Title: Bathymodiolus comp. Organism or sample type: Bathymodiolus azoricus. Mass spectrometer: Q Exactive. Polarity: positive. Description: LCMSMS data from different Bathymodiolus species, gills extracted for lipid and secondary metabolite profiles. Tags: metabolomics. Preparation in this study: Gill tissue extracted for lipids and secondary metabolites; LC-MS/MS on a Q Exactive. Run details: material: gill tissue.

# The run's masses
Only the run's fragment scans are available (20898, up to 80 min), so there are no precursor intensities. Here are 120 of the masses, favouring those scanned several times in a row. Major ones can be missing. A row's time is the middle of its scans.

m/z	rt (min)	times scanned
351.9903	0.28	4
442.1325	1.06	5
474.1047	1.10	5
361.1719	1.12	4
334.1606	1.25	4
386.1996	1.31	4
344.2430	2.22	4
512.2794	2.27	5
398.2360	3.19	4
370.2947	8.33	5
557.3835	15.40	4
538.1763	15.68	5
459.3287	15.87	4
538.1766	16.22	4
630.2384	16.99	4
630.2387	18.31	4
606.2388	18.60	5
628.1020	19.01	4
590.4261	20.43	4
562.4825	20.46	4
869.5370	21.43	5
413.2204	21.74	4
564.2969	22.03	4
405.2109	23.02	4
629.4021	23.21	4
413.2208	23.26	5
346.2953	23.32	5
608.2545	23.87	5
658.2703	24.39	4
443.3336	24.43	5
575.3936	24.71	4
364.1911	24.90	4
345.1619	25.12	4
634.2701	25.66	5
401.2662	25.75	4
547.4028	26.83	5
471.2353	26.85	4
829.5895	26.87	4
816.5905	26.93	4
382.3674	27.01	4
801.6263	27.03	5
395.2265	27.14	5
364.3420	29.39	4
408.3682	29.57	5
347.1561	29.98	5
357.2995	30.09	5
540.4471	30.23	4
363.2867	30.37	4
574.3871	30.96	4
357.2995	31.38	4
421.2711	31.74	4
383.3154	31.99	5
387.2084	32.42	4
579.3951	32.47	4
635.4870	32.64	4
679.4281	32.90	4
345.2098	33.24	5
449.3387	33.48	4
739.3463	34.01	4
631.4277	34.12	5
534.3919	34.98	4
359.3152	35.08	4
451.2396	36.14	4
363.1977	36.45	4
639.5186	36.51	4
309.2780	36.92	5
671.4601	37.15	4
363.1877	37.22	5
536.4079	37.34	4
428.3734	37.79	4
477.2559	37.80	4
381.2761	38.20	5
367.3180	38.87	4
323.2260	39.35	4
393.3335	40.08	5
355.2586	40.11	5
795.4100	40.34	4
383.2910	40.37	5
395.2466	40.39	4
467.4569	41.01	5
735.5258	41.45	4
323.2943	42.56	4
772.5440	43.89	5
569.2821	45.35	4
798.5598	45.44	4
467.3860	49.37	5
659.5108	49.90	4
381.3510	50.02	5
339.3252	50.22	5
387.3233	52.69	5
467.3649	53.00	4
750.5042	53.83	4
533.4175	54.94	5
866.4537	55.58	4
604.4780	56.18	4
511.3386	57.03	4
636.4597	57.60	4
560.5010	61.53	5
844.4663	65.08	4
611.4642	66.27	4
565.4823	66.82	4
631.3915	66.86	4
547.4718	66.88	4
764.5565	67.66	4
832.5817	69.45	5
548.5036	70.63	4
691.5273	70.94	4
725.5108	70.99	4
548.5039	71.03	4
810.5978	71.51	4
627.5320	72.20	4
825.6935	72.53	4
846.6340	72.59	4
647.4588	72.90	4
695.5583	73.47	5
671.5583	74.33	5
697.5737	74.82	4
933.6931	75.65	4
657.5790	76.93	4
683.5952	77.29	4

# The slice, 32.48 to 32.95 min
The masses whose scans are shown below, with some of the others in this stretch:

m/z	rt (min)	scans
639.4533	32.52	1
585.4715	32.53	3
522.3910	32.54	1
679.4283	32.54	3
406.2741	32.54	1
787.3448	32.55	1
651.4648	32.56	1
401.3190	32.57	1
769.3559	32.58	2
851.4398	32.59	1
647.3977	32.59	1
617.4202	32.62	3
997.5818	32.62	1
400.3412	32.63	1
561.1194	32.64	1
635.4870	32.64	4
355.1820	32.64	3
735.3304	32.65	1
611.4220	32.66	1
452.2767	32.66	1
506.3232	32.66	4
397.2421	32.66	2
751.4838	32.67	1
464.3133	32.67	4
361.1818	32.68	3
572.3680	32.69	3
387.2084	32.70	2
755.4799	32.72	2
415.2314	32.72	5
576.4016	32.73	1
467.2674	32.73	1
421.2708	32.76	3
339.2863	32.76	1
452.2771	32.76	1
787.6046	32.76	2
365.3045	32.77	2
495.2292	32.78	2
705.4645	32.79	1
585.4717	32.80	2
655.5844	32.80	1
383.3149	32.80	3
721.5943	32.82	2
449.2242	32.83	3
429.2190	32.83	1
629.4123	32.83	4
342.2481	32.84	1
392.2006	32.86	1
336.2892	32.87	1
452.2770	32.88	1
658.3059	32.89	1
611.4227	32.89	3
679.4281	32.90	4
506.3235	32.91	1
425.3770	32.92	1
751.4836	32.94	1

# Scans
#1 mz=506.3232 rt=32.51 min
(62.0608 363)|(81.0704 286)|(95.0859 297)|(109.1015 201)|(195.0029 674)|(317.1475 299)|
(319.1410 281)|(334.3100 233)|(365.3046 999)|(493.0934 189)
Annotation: Lipid: LPE 20:2 (C25H48NO7P, [M+H]+).
Assigned peaks: 62.0608 = C2H8NO+; 81.0704 = C6H9+; 95.0859 = C7H11+; 109.1015 = C8H13+; 334.3100 = C22H40NO+; 365.3046 = C23H41O3+

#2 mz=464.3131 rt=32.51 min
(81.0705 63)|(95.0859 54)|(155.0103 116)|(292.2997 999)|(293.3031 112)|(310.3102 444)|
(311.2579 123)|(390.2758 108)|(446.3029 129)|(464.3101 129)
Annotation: C23H47NO6P+; most likely C23H46NO6P as [M+H]+. No structure assigned.
Candidates for C23H46NO6P [M+H]+, with the chance of each: CCCCCC=CCC=CCCCCCCCCNCCOP(=O)(O)OCC(O)CO (in silico): 13%; not listed: 87%
Assigned peaks: 81.0705 = C6H9+; 95.0859 = C7H11+; 155.0103 = C3H8O5P+; 292.2997 = C20H38N+; 310.3102 = C20H40NO+; 311.2579 = C19H35O3+; 446.3029 = C23H45NO5P+; 464.3101 = precursor

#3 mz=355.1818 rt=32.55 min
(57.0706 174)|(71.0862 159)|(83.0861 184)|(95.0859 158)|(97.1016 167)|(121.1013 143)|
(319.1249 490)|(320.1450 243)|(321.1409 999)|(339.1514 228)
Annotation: Mass differences fit H2O + NH3 to 320.1450. Low-mass fragments fit 121.1013 C9H13+, 97.1016 C7H13+, 95.0859 C7H11+, 83.0861 C6H11+, 71.0862 C5H11+, 57.0706 C4H9+.

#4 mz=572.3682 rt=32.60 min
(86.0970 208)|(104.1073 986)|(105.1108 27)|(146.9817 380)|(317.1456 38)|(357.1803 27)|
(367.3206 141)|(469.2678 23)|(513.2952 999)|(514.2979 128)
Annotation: C28H56NNaO7P+; most likely C28H56NO7P as [M+Na]+. No structure assigned.
Assigned peaks: 86.0970 = C5H12N+; 104.1073 = C5H14NO+; 146.9817 = C2H5NaO4P+; 513.2952 = C25H47NaO7P+

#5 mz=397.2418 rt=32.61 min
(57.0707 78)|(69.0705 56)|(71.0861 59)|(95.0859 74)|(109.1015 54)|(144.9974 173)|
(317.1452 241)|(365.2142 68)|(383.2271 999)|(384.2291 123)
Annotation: Low-mass fragments fit 109.1015 C8H13+, 95.0859 C7H11+, 71.0861 C5H11+, 69.0705 C5H9+, 57.0707 C4H9+.

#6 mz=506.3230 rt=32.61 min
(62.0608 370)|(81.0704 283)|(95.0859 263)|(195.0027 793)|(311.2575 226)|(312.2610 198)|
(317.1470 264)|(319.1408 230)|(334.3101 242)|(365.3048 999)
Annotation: Fragments are those of a lysophosphatidylethanolamine. Mass fits LPE 20:2, C25H48NO7P, as [M+H]+.
Assigned peaks: 62.0608 = C2H8NO+; 81.0704 = C6H9+; 95.0859 = C7H11+; 334.3101 = C22H40NO+; 365.3048 = C23H41O3+

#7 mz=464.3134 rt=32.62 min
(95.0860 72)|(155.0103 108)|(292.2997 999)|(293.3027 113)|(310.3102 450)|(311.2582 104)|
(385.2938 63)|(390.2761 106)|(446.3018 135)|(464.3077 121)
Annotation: Tentative: LPE O-18:2 (C23H46NO6P, [M+H]+). Double-bond position and branching are not determined.
Assigned peaks: 95.0860 = C7H11+; 155.0103 = C3H8O5P+; 292.2997 = C20H38N+; 310.3102 = C20H40NO+

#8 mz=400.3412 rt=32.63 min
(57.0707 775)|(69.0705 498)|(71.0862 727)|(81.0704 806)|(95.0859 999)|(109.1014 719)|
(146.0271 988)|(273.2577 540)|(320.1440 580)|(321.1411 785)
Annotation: A weak lead: MG 20:2, C23H42O4, [M+NH4]+.
Assigned peaks: 57.0707 = C4H9+; 69.0705 = C5H9+; 71.0862 = C5H11+; 81.0704 = C6H9+; 95.0859 = C7H11+; 109.1014 = C8H13+; 273.2577 = C20H33+

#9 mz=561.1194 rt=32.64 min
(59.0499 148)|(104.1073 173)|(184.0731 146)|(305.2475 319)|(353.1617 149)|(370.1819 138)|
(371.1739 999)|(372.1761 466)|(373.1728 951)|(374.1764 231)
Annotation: Low-mass fragments fit 104.1073 C5H14NO+, 59.0499 C3H7O+.

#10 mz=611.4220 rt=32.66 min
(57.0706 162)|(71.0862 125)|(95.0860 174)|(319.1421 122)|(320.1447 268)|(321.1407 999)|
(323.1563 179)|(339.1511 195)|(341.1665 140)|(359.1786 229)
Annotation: Low-mass fragments fit 95.0860 C7H11+, 71.0862 C5H11+, 57.0706 C4H9+.

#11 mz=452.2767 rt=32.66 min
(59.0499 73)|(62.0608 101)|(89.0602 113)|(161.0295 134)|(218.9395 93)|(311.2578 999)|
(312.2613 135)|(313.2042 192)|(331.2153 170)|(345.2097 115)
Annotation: lysophosphatidylethanolamine; LPE 16:1; C21H42NO7P; [M+H]+. The chain is known only by its carbons and double bonds.
Assigned peaks: 59.0499 = C3H7O+; 62.0608 = C2H8NO+; 89.0602 = C4H9O2+; 311.2578 = C19H35O3+; 313.2042 = C20H27NO2+•; 331.2153 = C20H29NO3+•

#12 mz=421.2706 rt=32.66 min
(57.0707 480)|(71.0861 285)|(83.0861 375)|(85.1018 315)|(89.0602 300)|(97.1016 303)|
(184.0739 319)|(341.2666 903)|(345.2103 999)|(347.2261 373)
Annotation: Low-mass fragments fit 97.1016 C7H13+, 89.0602 C4H9O2+, 85.1018 C6H13+, 83.0861 C6H11+, 71.0861 C5H11+.

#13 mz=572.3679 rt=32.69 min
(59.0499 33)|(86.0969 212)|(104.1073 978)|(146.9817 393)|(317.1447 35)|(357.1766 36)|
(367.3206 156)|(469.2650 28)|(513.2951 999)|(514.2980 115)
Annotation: C28H56NNaO7P+; most likely C28H56NO7P as [M+Na]+. No structure assigned.
Assigned peaks: 86.0969 = C5H12N+; 104.1073 = C5H14NO+; 146.9817 = C2H5NaO4P+; 513.2951 = C25H47NaO7P+

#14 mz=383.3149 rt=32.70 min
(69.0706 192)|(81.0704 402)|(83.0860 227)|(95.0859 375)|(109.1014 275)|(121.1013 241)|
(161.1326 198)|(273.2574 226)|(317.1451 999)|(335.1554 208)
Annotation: Composition C23H43O4+; not identified further.
Assigned peaks: 69.0706 = C5H9+; 81.0704 = C6H9+; 83.0860 = C6H11+; 95.0859 = C7H11+; 109.1014 = C8H13+; 121.1013 = C9H13+; 161.1326 = C12H17+; 273.2574 = C20H33+

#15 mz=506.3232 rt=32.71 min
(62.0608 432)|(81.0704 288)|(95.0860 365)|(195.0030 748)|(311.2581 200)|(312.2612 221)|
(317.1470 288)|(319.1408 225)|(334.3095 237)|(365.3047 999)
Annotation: Lipid: LPE 20:2 (C25H48NO7P, [M+H]+).
Assigned peaks: 62.0608 = C2H8NO+; 81.0704 = C6H9+; 95.0860 = C7H11+; 311.2581 = C19H35O3+; 365.3047 = C23H41O3+

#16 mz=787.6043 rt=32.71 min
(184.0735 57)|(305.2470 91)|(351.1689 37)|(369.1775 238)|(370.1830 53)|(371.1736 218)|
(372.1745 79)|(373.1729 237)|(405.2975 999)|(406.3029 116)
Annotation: A weak lead: MG 20:2, C23H42O4, [2M+Na]+. This ion alone may not settle the call.
Assigned peaks: 305.2470 = C18H34NaO2+; 405.2975 = C23H42NaO4+

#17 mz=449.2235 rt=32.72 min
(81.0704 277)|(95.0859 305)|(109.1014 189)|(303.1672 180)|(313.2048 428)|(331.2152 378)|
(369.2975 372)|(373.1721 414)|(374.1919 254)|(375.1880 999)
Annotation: Mass differences fit C2H5NO2 to 374.1919, C6H10O4 to 303.1672. Low-mass fragments fit 109.1014 C8H13+, 95.0859 C7H11+, 81.0704 C6H9+.

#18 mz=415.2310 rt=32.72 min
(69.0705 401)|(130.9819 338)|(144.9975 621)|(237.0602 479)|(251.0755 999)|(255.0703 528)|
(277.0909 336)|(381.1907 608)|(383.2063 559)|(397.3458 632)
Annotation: Mass differences fit CH4O to 383.2063. Low-mass fragments fit 69.0705 C5H9+.

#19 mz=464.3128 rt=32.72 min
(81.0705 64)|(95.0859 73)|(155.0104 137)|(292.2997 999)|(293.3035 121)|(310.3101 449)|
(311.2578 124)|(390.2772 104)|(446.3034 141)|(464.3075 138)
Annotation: Level 3: C23H46NO6P | [M+H]+ | LPE O-18:2 or isomer.
Assigned peaks: 81.0705 = C6H9+; 95.0859 = C7H11+; 155.0104 = C3H8O5P+; 292.2997 = C20H38N+; 310.3101 = C20H40NO+; 390.2772 = C20H41NO4P+

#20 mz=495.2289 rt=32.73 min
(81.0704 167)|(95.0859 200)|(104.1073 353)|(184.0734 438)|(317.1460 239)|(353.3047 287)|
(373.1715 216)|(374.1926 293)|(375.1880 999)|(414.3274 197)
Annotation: Low-mass fragments fit 104.1073 C5H14NO+, 95.0859 C7H11+, 81.0704 C6H9+.

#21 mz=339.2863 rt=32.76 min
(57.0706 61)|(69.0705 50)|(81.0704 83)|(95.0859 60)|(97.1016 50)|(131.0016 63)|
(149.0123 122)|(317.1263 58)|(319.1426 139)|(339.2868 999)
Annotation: Low-mass fragments fit 97.1016 C7H13+, 95.0859 C7H11+, 81.0704 C6H9+, 69.0705 C5H9+, 57.0706 C4H9+.

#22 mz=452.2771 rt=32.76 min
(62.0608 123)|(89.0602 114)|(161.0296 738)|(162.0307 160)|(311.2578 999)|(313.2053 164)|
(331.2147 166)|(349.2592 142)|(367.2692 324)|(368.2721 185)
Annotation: Level 3: LPE 16:1 | C21H42NO7P | [M+H]+.
Assigned peaks: 62.0608 = C2H8NO+; 89.0602 = C4H9O2+; 311.2578 = C19H35O3+; 313.2053 = C20H27NO2+•; 331.2147 = C20H29NO3+•

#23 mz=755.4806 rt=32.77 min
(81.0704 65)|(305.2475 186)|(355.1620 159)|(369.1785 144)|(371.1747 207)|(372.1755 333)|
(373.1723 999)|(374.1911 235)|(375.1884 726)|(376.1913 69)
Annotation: Low-mass fragments fit 81.0704 C6H9+.

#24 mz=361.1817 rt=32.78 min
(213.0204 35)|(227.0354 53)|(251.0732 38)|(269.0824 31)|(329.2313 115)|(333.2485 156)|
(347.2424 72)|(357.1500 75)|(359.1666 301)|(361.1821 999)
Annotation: Likely metal adduct ion.

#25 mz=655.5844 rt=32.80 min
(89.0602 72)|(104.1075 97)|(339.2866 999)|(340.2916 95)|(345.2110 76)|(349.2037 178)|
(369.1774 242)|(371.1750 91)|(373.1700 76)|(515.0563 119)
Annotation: Low-mass fragments fit 104.1075 C5H14NO+, 89.0602 C4H9O2+.

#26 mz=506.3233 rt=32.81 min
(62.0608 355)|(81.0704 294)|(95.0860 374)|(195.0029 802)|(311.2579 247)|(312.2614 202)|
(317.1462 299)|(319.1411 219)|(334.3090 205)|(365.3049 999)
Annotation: Level 3: LPE 20:2 | C25H48NO7P | [M+H]+. Double-bond position and branching are not determined.
Assigned peaks: 62.0608 = C2H8NO+; 81.0704 = C6H9+; 95.0860 = C7H11+; 311.2579 = C19H35O3+; 365.3049 = C23H41O3+

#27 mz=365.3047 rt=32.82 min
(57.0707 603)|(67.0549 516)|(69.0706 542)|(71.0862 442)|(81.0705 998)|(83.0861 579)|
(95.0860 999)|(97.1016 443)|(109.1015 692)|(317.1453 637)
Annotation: Composition C23H41O3+; not identified further. Likely class: Glycerolipids.
Assigned peaks: 57.0707 = C4H9+; 67.0549 = C5H7+; 69.0706 = C5H9+; 71.0862 = C5H11+; 81.0705 = C6H9+; 83.0861 = C6H11+; 95.0860 = C7H11+; 97.1016 = C7H13+; 109.1015 = C8H13+

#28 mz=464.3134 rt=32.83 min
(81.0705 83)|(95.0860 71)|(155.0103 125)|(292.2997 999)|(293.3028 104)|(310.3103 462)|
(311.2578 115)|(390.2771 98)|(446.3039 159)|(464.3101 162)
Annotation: C23H46NO6P, [M+H]+: LPE O-18:2 or an isomer (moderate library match).
Assigned peaks: 81.0705 = C6H9+; 95.0860 = C7H11+; 155.0103 = C3H8O5P+; 292.2997 = C20H38N+; 310.3103 = C20H40NO+; 390.2771 = C20H41NO4P+; 464.3101 = precursor

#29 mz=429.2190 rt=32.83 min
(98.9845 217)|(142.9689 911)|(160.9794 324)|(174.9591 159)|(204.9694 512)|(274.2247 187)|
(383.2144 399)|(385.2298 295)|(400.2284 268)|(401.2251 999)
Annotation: Mass differences fit CO to 401.2251, CO2 to 385.2298, CH2O2 to 383.2144.

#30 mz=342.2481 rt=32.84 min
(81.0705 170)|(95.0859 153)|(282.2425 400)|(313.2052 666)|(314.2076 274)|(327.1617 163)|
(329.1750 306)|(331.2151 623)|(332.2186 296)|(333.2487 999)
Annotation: Best ion formula, uncertain: C15H36NO7+. This spectrum alone may not be enough to confirm it. Some main peaks are unassigned, so the spectrum may be mixed.

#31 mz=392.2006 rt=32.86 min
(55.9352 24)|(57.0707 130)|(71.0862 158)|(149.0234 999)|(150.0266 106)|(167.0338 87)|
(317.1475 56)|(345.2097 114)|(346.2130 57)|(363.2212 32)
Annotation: Low-mass fragments fit 71.0862 C5H11+, 57.0707 C4H9+.

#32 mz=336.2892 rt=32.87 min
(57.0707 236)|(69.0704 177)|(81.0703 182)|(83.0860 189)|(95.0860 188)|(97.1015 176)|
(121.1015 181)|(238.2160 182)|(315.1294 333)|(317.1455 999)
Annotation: Best ion formula, uncertain: C21H38NO2+.

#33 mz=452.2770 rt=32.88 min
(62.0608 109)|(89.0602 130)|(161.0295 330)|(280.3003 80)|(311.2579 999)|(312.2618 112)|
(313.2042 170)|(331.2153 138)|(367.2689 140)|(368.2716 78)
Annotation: lysophosphatidylethanolamine; LPE 16:1; C21H42NO7P; [M+H]+. Double-bond position and branching are not determined.
Assigned peaks: 62.0608 = C2H8NO+; 89.0602 = C4H9O2+; 280.3003 = C19H38N+; 311.2579 = C19H35O3+; 313.2042 = C20H27NO2+•; 331.2153 = C20H29NO3+•

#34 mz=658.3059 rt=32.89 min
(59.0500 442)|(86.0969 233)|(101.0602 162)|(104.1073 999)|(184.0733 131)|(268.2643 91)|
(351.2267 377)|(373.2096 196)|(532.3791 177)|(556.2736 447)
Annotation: Low-mass fragments fit 104.1073 C5H14NO+, 101.0602 C5H9O2+, 86.0969 C5H12N+, 59.0500 C3H7O+.

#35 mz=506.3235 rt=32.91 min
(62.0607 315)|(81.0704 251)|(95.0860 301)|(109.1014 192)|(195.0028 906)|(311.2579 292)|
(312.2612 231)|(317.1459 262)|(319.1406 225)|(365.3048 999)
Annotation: Composition C25H49NO7P+; not identified further. Likely class: Glycerophospholipids.
Assigned peaks: 62.0607 = C2H8NO+; 81.0704 = C6H9+; 95.0860 = C7H11+; 109.1014 = C8H13+; 311.2579 = C19H35O3+; 365.3048 = C23H41O3+

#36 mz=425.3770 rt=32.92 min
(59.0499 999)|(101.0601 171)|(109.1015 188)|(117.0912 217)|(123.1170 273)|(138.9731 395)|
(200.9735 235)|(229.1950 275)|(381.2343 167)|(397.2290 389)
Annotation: Best ion formula, uncertain: C30H49O+.
Assigned peaks: 59.0499 = C3H7O+; 109.1015 = C8H13+; 123.1170 = C9H15+; 229.1950 = C17H25+

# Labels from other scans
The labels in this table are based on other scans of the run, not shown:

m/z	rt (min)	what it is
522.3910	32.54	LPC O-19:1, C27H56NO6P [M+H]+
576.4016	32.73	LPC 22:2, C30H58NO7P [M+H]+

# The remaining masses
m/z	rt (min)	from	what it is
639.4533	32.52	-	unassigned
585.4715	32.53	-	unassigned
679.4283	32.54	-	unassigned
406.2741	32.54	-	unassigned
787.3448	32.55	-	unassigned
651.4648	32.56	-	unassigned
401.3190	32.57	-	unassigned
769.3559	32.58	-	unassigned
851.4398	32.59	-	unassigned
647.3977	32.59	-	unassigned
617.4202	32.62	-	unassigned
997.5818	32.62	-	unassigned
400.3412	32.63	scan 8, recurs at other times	tentatively MG 20:2, C23H42O4 [M+NH4]+ (perhaps background, or a peak's tail)
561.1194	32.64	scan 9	unassigned
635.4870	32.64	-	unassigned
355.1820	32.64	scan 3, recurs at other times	unassigned (perhaps background, or a peak's tail)
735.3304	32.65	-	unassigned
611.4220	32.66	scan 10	unassigned
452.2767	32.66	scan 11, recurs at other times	LPE 16:1, C21H42NO7P [M+H]+ (perhaps background, or a peak's tail)
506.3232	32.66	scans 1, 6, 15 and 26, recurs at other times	LPE 20:2, C25H48NO7P [M+H]+ (perhaps background, or a peak's tail)
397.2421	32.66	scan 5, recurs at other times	unassigned (perhaps background, or a peak's tail)
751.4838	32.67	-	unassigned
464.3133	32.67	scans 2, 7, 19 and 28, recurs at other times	tentatively LPE O-18:2 or an isomer, C23H46NO6P [M+H]+ (perhaps background, or a peak's tail)
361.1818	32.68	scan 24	probably a metal adduct ion
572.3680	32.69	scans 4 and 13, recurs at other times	probably C28H56NO7P [M+Na]+ (perhaps background, or a peak's tail)
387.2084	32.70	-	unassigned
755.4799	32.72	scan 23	unassigned
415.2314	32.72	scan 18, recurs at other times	unassigned (perhaps background, or a peak's tail)
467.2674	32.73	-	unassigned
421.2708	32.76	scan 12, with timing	probably [M+K]+ of the molecule that gives 787.6046 (tentatively MG 20:2)
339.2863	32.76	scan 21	unassigned
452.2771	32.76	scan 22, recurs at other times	LPE 16:1, C21H42NO7P [M+H]+ (perhaps background, or a peak's tail)
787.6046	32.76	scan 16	tentatively MG 20:2, C23H42O4 [2M+Na]+
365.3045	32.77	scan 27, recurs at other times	C23H41O3+ (perhaps background, or a peak's tail)
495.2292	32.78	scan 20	unassigned
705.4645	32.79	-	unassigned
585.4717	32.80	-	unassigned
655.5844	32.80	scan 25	unassigned
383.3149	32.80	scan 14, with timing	probably [M+H]+ of the molecule that gives 787.6046 (tentatively MG 20:2)
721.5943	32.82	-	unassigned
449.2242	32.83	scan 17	unassigned
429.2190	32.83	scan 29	unassigned
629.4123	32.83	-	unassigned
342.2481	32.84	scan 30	tentatively C15H36NO7+ (the spectrum may be mixed)
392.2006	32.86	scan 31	unassigned
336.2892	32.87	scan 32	tentatively C21H38NO2+
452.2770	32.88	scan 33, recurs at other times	LPE 16:1, C21H42NO7P [M+H]+ (perhaps background, or a peak's tail)
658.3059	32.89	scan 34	unassigned
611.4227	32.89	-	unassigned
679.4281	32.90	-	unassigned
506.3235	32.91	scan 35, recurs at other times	C25H49NO7P+ (perhaps background, or a peak's tail)
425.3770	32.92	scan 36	tentatively C30H49O+
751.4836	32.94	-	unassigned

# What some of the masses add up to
- At 32.76 min, 3 masses probably come from one molecule, tentatively MG 20:2 (C23H42O4): 787.6046 [2M+Na]+, 383.3149 [M+H]+ and 421.2708 [M+K]+.